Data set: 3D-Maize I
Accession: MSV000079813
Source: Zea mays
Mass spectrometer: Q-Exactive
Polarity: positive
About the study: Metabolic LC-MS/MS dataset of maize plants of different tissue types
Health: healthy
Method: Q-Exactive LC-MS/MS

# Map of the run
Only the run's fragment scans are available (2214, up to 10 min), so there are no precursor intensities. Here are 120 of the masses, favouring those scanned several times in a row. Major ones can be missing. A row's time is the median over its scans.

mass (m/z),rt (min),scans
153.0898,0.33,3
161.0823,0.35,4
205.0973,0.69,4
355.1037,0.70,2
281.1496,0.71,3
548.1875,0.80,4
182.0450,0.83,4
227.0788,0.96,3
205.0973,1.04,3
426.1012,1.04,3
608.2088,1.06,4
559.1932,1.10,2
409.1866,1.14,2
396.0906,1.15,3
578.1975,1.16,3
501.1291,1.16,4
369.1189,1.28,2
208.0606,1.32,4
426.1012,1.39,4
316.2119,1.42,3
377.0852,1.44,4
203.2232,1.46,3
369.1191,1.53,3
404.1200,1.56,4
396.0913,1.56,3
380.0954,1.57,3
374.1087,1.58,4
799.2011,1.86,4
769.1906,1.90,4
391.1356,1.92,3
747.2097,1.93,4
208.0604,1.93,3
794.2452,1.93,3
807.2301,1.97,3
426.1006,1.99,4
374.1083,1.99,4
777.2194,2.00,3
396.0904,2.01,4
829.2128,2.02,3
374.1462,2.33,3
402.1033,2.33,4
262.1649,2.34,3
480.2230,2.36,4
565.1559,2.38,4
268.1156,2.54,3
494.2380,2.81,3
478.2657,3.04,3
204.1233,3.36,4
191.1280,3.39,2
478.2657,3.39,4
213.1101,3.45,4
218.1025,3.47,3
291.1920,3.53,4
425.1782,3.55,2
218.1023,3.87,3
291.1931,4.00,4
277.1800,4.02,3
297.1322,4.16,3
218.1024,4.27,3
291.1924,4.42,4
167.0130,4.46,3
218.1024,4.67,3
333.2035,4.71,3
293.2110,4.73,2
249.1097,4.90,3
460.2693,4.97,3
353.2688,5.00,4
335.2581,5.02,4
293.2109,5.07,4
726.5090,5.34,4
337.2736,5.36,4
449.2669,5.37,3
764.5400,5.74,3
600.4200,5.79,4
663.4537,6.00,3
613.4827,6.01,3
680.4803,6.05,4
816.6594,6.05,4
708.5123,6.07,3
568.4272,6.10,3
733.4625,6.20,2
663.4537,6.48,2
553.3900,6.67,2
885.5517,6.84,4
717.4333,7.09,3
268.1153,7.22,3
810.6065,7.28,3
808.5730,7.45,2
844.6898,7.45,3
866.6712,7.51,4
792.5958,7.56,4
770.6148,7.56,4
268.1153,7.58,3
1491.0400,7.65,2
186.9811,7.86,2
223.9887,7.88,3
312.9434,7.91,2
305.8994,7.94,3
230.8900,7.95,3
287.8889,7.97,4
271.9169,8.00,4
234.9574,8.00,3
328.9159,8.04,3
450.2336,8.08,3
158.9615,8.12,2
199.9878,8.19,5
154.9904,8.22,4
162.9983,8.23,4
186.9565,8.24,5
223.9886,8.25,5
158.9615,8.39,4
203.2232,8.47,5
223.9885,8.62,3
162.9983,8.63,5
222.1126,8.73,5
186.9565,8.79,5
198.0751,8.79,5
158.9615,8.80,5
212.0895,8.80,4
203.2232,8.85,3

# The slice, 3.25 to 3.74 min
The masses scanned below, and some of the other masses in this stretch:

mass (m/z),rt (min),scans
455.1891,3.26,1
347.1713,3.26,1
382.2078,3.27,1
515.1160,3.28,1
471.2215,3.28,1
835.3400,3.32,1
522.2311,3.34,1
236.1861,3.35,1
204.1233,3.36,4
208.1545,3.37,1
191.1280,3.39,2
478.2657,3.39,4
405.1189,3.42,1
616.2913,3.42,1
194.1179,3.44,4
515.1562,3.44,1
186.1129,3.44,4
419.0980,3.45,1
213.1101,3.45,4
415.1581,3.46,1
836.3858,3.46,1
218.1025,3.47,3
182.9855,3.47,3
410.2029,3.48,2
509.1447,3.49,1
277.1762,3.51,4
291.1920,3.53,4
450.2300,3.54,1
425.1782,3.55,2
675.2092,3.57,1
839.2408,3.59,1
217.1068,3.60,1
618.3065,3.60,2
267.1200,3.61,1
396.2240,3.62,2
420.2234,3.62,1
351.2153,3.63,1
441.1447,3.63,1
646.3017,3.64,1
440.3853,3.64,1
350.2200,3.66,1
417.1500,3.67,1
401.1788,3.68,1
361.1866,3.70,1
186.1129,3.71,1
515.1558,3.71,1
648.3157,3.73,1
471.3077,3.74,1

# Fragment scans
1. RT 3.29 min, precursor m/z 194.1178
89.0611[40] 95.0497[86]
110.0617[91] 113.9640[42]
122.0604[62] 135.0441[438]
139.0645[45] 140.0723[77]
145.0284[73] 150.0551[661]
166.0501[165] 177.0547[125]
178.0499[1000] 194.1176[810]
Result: Assigned ions: 150.0551 C8H8NO2+, 135.0441 C8H7O2+, 122.0604 C7H8NO+, 95.0497 C6H7O+. Best ion formula, uncertain: C11H16NO2+.

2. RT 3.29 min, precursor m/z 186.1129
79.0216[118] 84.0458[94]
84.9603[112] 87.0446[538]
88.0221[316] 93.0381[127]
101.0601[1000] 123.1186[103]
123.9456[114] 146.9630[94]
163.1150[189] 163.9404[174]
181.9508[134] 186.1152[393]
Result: Assigned product ions: 101.0601 C5H9O2+, 87.0446 C4H7O2+. Best ion formula, uncertain: C9H16NO3+. Confidence 0.78.

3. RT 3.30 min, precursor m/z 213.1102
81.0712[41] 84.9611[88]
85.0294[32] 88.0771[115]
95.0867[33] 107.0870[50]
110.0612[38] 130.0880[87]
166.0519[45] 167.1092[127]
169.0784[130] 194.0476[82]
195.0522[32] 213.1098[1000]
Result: Composition C9H18NaO4+; not identified further. Another ion of the same compound would help confirm this.

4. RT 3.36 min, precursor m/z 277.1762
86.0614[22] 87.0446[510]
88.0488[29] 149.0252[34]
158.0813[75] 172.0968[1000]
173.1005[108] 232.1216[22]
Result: Fragments: 172.0968 C8H14NO3+, 158.0813 C7H12NO3+, 87.0446 C4H7O2+. Best ion formula, uncertain: C12H25N2O5+. Confidence 0.90.

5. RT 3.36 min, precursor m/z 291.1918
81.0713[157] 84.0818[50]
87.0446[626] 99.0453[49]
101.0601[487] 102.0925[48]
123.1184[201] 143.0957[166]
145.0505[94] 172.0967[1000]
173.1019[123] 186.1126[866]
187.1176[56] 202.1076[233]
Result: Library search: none. Formula candidates: C13H27N2O5+ 0.32. Fragments with one fitting formula: 101.0601 C5H9O2+, 87.0446 C4H7O2+.

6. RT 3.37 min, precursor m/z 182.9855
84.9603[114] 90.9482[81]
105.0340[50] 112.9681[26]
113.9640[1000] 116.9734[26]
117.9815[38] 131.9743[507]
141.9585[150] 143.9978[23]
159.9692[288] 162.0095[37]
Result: Reads as inorganic or metal-containing ion. Confidence 0.80.

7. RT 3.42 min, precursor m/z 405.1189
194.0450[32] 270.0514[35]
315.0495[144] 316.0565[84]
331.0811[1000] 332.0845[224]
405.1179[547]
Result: Fragment formulas: 331.0811 C17H15O7+, 315.0495 C16H11O7+. Ion C20H21O9+, likely [M+H]+ of C20H20O9; structure open. Confidence 0.91. Class: Flavonoids.

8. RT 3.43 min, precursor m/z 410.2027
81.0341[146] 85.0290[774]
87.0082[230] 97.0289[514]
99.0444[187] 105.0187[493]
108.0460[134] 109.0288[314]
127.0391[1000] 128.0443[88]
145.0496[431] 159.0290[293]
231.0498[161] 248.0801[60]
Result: Peaks explained: 127.0391 C6H7O3+, 105.0187 C3H5O4+, 97.0289 C5H5O2+, 85.0290 C4H5O2+. Ion C17H32NO10+, likely [M+NH4]+ of C17H28O10; structure open. Confidence 0.91.
Structure candidates for C17H28O10 [M+NH4]+, most likely first:
0.19 CCCCCCCC(=O)OC1OC(COC(=O)CC(=O)O)C(O)C(O)C1O (in silico)
0.81 not listed

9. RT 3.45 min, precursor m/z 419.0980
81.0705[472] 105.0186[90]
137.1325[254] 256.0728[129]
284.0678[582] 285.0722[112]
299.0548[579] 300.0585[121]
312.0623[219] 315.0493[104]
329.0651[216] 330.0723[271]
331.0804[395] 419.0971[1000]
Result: Composition C20H19O10+; not identified further. A better scan would help confirm this. Confidence 0.93.

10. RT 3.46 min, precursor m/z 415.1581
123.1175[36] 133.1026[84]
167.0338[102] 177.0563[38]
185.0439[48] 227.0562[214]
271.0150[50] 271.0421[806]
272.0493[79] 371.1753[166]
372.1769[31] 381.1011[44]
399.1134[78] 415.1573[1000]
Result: Appears at about the same time as scan 8, and the two masses fit one molecule, C17H28O10, as [M+NH4]+ there and [M+Na]+ here. The ion is then C17H28NaO10+.

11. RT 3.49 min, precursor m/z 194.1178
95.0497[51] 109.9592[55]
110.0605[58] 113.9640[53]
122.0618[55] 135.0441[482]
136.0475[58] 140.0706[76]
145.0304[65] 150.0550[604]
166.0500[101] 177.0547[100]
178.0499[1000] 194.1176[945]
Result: Assigned product ions: 150.0550 C8H8NO2+, 140.0706 C7H10NO2+, 135.0441 C8H7O2+, 110.0605 C6H8NO+, 95.0497 C6H7O+. Best ion formula, uncertain: C11H16NO2+.

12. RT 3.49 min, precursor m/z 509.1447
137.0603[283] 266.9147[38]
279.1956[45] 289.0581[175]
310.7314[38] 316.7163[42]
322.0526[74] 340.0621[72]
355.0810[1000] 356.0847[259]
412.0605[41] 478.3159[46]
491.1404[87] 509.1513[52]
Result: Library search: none. No formula scored well.

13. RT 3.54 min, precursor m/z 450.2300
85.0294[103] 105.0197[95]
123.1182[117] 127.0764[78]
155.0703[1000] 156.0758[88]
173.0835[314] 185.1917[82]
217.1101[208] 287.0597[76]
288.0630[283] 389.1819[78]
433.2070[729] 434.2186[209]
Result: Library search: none. No formula scored well. Fragments with one fitting formula: 127.0764 C7H11O2+, 85.0294 C4H5O2+.

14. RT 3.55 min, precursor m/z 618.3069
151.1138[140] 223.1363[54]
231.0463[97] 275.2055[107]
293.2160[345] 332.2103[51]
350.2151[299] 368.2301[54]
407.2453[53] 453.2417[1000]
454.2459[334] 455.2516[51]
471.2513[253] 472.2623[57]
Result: Fragments: 350.2151 C20H32NO2S+, 293.2160 C15H33O3S+. Best ion formula, uncertain: C28H48N3O10S+. Confidence 0.67.
Structure candidates for C28H47N3O10S [M+H]+, most likely first:
0.13 CCCCCC(O)C(C=CC(=O)CCCCCCCC(=O)O)SCC(NC(=O)CCC(N)C(=O)O)C(=O)NCC(=O)O (in silico)
0.87 not listed

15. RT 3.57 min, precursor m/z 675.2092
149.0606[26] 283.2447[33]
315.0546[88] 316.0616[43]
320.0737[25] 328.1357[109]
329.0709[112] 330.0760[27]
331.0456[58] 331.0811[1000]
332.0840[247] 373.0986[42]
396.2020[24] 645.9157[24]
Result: Assigned product ions: 331.0811 C17H15O7+, 329.0709 C10H17O12+. Best ion formula, uncertain: C36H35O13+. Confidence 0.51.

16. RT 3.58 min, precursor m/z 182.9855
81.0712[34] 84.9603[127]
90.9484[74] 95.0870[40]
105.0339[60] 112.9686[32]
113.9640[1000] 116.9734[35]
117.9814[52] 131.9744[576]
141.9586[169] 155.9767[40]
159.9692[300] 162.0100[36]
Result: Reads as inorganic or metal-containing ion. Confidence 0.80.

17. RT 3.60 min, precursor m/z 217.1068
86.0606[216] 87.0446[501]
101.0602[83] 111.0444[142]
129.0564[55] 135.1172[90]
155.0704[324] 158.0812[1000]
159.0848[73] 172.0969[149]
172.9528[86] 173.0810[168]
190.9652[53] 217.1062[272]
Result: Best ion formula, uncertain: C9H14N4NaO+. This spectrum alone may not be enough to confirm it. Confidence 0.62.
Structure candidates for C9H14N4O [M+Na]+, most likely first:
0.42 Azimexon, CC(C)(N1CC1C#N)N1CC1C(N)=O
0.58 not listed

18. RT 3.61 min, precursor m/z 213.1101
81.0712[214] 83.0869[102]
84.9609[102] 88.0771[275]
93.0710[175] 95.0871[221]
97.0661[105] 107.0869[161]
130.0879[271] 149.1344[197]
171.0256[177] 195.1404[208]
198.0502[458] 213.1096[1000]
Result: Best ion formula, uncertain: C9H18NaO4+. Another ion of the same compound would help confirm this.

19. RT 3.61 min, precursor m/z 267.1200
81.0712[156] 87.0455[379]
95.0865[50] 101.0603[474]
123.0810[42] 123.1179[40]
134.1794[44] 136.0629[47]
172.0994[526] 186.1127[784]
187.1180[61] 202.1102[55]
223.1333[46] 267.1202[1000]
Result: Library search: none. No formula scored well. Fragments with one fitting formula: 123.1179 C9H15+, 123.0810 C8H11O+, 101.0603 C5H9O2+, 95.0865 C7H11+.

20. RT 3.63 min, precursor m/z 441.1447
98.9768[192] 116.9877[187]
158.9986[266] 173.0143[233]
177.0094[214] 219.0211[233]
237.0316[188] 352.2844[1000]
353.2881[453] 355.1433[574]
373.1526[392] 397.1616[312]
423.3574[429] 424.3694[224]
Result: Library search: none. No formula scored well.

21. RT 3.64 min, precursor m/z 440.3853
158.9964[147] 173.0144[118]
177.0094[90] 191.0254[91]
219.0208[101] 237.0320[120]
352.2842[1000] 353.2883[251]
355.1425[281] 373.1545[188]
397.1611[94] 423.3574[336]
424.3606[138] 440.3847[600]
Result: Assigned product ions: 423.3574 C25H47N2O3+, 352.2842 C21H38NO3+. Ion C25H50N3O3+, likely [M+H]+ of C25H49N3O3; structure open.

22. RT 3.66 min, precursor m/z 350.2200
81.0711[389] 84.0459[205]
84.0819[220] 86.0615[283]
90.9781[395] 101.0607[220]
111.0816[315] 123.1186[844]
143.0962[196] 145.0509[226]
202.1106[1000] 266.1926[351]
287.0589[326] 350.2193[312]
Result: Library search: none. No formula scored well. Fragments with one fitting formula: 101.0607 C5H9O2+.

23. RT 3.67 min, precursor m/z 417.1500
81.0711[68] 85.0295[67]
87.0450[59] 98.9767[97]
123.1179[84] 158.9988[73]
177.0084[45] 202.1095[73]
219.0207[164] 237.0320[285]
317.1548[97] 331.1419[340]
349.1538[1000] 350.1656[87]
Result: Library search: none. No formula scored well. Fragments with one fitting formula: 123.1179 C9H15+, 87.0450 C4H7O2+.

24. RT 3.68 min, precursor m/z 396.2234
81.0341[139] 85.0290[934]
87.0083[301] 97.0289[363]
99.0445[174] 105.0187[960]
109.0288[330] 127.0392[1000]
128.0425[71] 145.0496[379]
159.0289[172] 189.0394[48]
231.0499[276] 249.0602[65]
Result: Ion C17H34NO9+, likely [M+NH4]+ of C17H30O9; structure open. Confidence 1.00.
Structure candidates for C17H30O9 [M+NH4]+, most likely first:
0.17 CCCCCCCCOC1OC(COC(=O)CC(=O)O)C(O)C(O)C1O (in silico)
0.83 not listed

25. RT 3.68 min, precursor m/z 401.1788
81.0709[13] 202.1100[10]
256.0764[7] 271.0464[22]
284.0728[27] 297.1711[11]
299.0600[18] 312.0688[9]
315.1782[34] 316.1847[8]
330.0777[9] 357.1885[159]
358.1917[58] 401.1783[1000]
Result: Elutes with scan 24, and the two masses fit one molecule, C17H30O9, as [M+NH4]+ there and [M+Na]+ here. That would make the ion C17H30NaO9+.

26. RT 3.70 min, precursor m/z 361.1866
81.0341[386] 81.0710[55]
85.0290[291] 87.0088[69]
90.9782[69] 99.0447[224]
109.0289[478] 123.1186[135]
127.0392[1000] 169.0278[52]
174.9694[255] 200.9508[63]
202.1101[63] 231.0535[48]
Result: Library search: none. Formula candidates: C18H25N4O4+ 0.22. Fragments with one fitting formula: 109.0289 C6H5O2+, 99.0447 C5H7O2+, 85.0290 C4H5O2+, 81.0341 C5H5O+.

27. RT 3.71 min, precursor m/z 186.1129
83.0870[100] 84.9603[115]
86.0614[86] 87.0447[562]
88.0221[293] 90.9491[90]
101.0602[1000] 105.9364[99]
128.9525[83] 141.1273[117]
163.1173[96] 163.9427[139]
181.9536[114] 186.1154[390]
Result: Peaks explained: 101.0602 C5H9O2+, 87.0447 C4H7O2+. Best ion formula, uncertain: C9H16NO3+. Confidence 0.78.

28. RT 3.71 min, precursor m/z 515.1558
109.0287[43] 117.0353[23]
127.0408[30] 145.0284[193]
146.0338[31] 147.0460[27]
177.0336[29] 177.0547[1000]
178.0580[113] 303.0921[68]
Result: Assigned ions: 177.0547 C10H9O3+, 145.0284 C9H5O2+, 109.0287 C6H5O2+. Ion C26H27O11+, likely [M+H]+ of C26H26O11; structure open. Confidence 0.71.
Structure candidates for C26H28O12 [M+H-H2O]+, most likely first:
0.09 COc1cc(C=CC(=O)OC2C(O)C(O)C(O)C(OC(=O)C=Cc3ccc(O)c(OC)c3)C2O)ccc1O
0.06 COc1cc(C=CC(=O)OC2C(O)C(O)C(OC(=O)C=Cc3ccc(O)c(OC)c3)C(O)C2O)ccc1O
0.85 not listed

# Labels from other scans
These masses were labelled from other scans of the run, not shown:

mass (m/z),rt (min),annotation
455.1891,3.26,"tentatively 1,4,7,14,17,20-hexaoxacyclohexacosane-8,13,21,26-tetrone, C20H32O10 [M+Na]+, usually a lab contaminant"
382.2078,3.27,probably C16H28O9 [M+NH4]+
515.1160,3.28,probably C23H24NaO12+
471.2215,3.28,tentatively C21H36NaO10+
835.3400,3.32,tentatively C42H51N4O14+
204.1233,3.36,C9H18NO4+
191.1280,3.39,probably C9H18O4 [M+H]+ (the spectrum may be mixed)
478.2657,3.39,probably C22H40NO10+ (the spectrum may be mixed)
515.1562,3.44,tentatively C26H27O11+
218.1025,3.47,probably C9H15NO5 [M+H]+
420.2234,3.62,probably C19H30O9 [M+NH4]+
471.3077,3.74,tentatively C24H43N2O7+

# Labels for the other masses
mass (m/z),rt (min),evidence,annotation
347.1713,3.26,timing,probably [M+H-H2O]+ of the molecule that gives 382.2078 (C16H28O9)
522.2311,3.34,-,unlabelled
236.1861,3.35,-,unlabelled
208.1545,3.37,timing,probably [M+NH4]+ of the molecule that gives 191.1280 (C9H18O4)
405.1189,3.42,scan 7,probably C20H20O9 [M+H]+
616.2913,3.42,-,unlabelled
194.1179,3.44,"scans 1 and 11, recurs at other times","tentatively C11H16NO2+ (perhaps background, or a peak's tail)"
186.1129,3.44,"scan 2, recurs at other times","tentatively C9H16NO3+ (perhaps background, or a peak's tail)"
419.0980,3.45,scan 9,probably C20H19O10+
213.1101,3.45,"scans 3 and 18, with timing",probably [M+Na]+ of the molecule that gives 191.1280 (C9H18O4)
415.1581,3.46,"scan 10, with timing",probably [M+Na]+ of the molecule that gives 410.2029 (C17H28O10)
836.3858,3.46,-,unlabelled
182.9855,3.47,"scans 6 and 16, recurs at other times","probably an inorganic or metal-containing ion (perhaps background, or a peak's tail)"
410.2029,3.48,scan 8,probably C17H28O10 [M+NH4]+
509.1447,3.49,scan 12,unlabelled
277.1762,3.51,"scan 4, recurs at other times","tentatively C12H25N2O5+ (perhaps background, or a peak's tail)"
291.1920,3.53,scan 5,unlabelled
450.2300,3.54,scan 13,unlabelled
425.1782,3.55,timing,probably [M+Na]+ of the molecule that gives 420.2234 (C19H30O9)
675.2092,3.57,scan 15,tentatively C36H35O13+
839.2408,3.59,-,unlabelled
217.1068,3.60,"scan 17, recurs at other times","tentatively C9H14N4NaO+ (perhaps background, or a peak's tail)"
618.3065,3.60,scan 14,tentatively C28H48N3O10S+
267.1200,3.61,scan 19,unlabelled
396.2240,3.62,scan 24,probably C17H30O9 [M+NH4]+
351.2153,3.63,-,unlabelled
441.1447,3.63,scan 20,unlabelled
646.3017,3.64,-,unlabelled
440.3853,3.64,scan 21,probably C25H49N3O3 [M+H]+
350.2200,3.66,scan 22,unlabelled
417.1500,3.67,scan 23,unlabelled
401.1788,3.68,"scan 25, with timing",probably [M+Na]+ of the molecule that gives 396.2240 (C17H30O9)
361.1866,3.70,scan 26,unlabelled
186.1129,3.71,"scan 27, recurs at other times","tentatively C9H16NO3+ (perhaps background, or a peak's tail)"
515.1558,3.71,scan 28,probably C26H26O11 [M+H]+
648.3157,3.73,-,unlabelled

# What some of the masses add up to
- At 3.27 min, 2 masses probably come from one molecule, C16H28O9: 382.2078 [M+NH4]+ and 347.1713 [M+H-H2O]+.
- At 3.39 min, 3 masses probably come from one molecule, C9H18O4: 191.1280 [M+H]+, 213.1101 [M+Na]+ and 208.1545 [M+NH4]+.
- At 3.48 min, 2 masses probably come from one molecule, C17H28O10: 410.2029 [M+NH4]+ and 415.1581 [M+Na]+.
- At 3.62 min, 2 masses probably come from one molecule, C17H30O9: 396.2240 [M+NH4]+ and 401.1788 [M+Na]+.
- At 3.62 min, 2 masses probably come from one molecule, C19H30O9: 420.2234 [M+NH4]+ and 425.1782 [M+Na]+.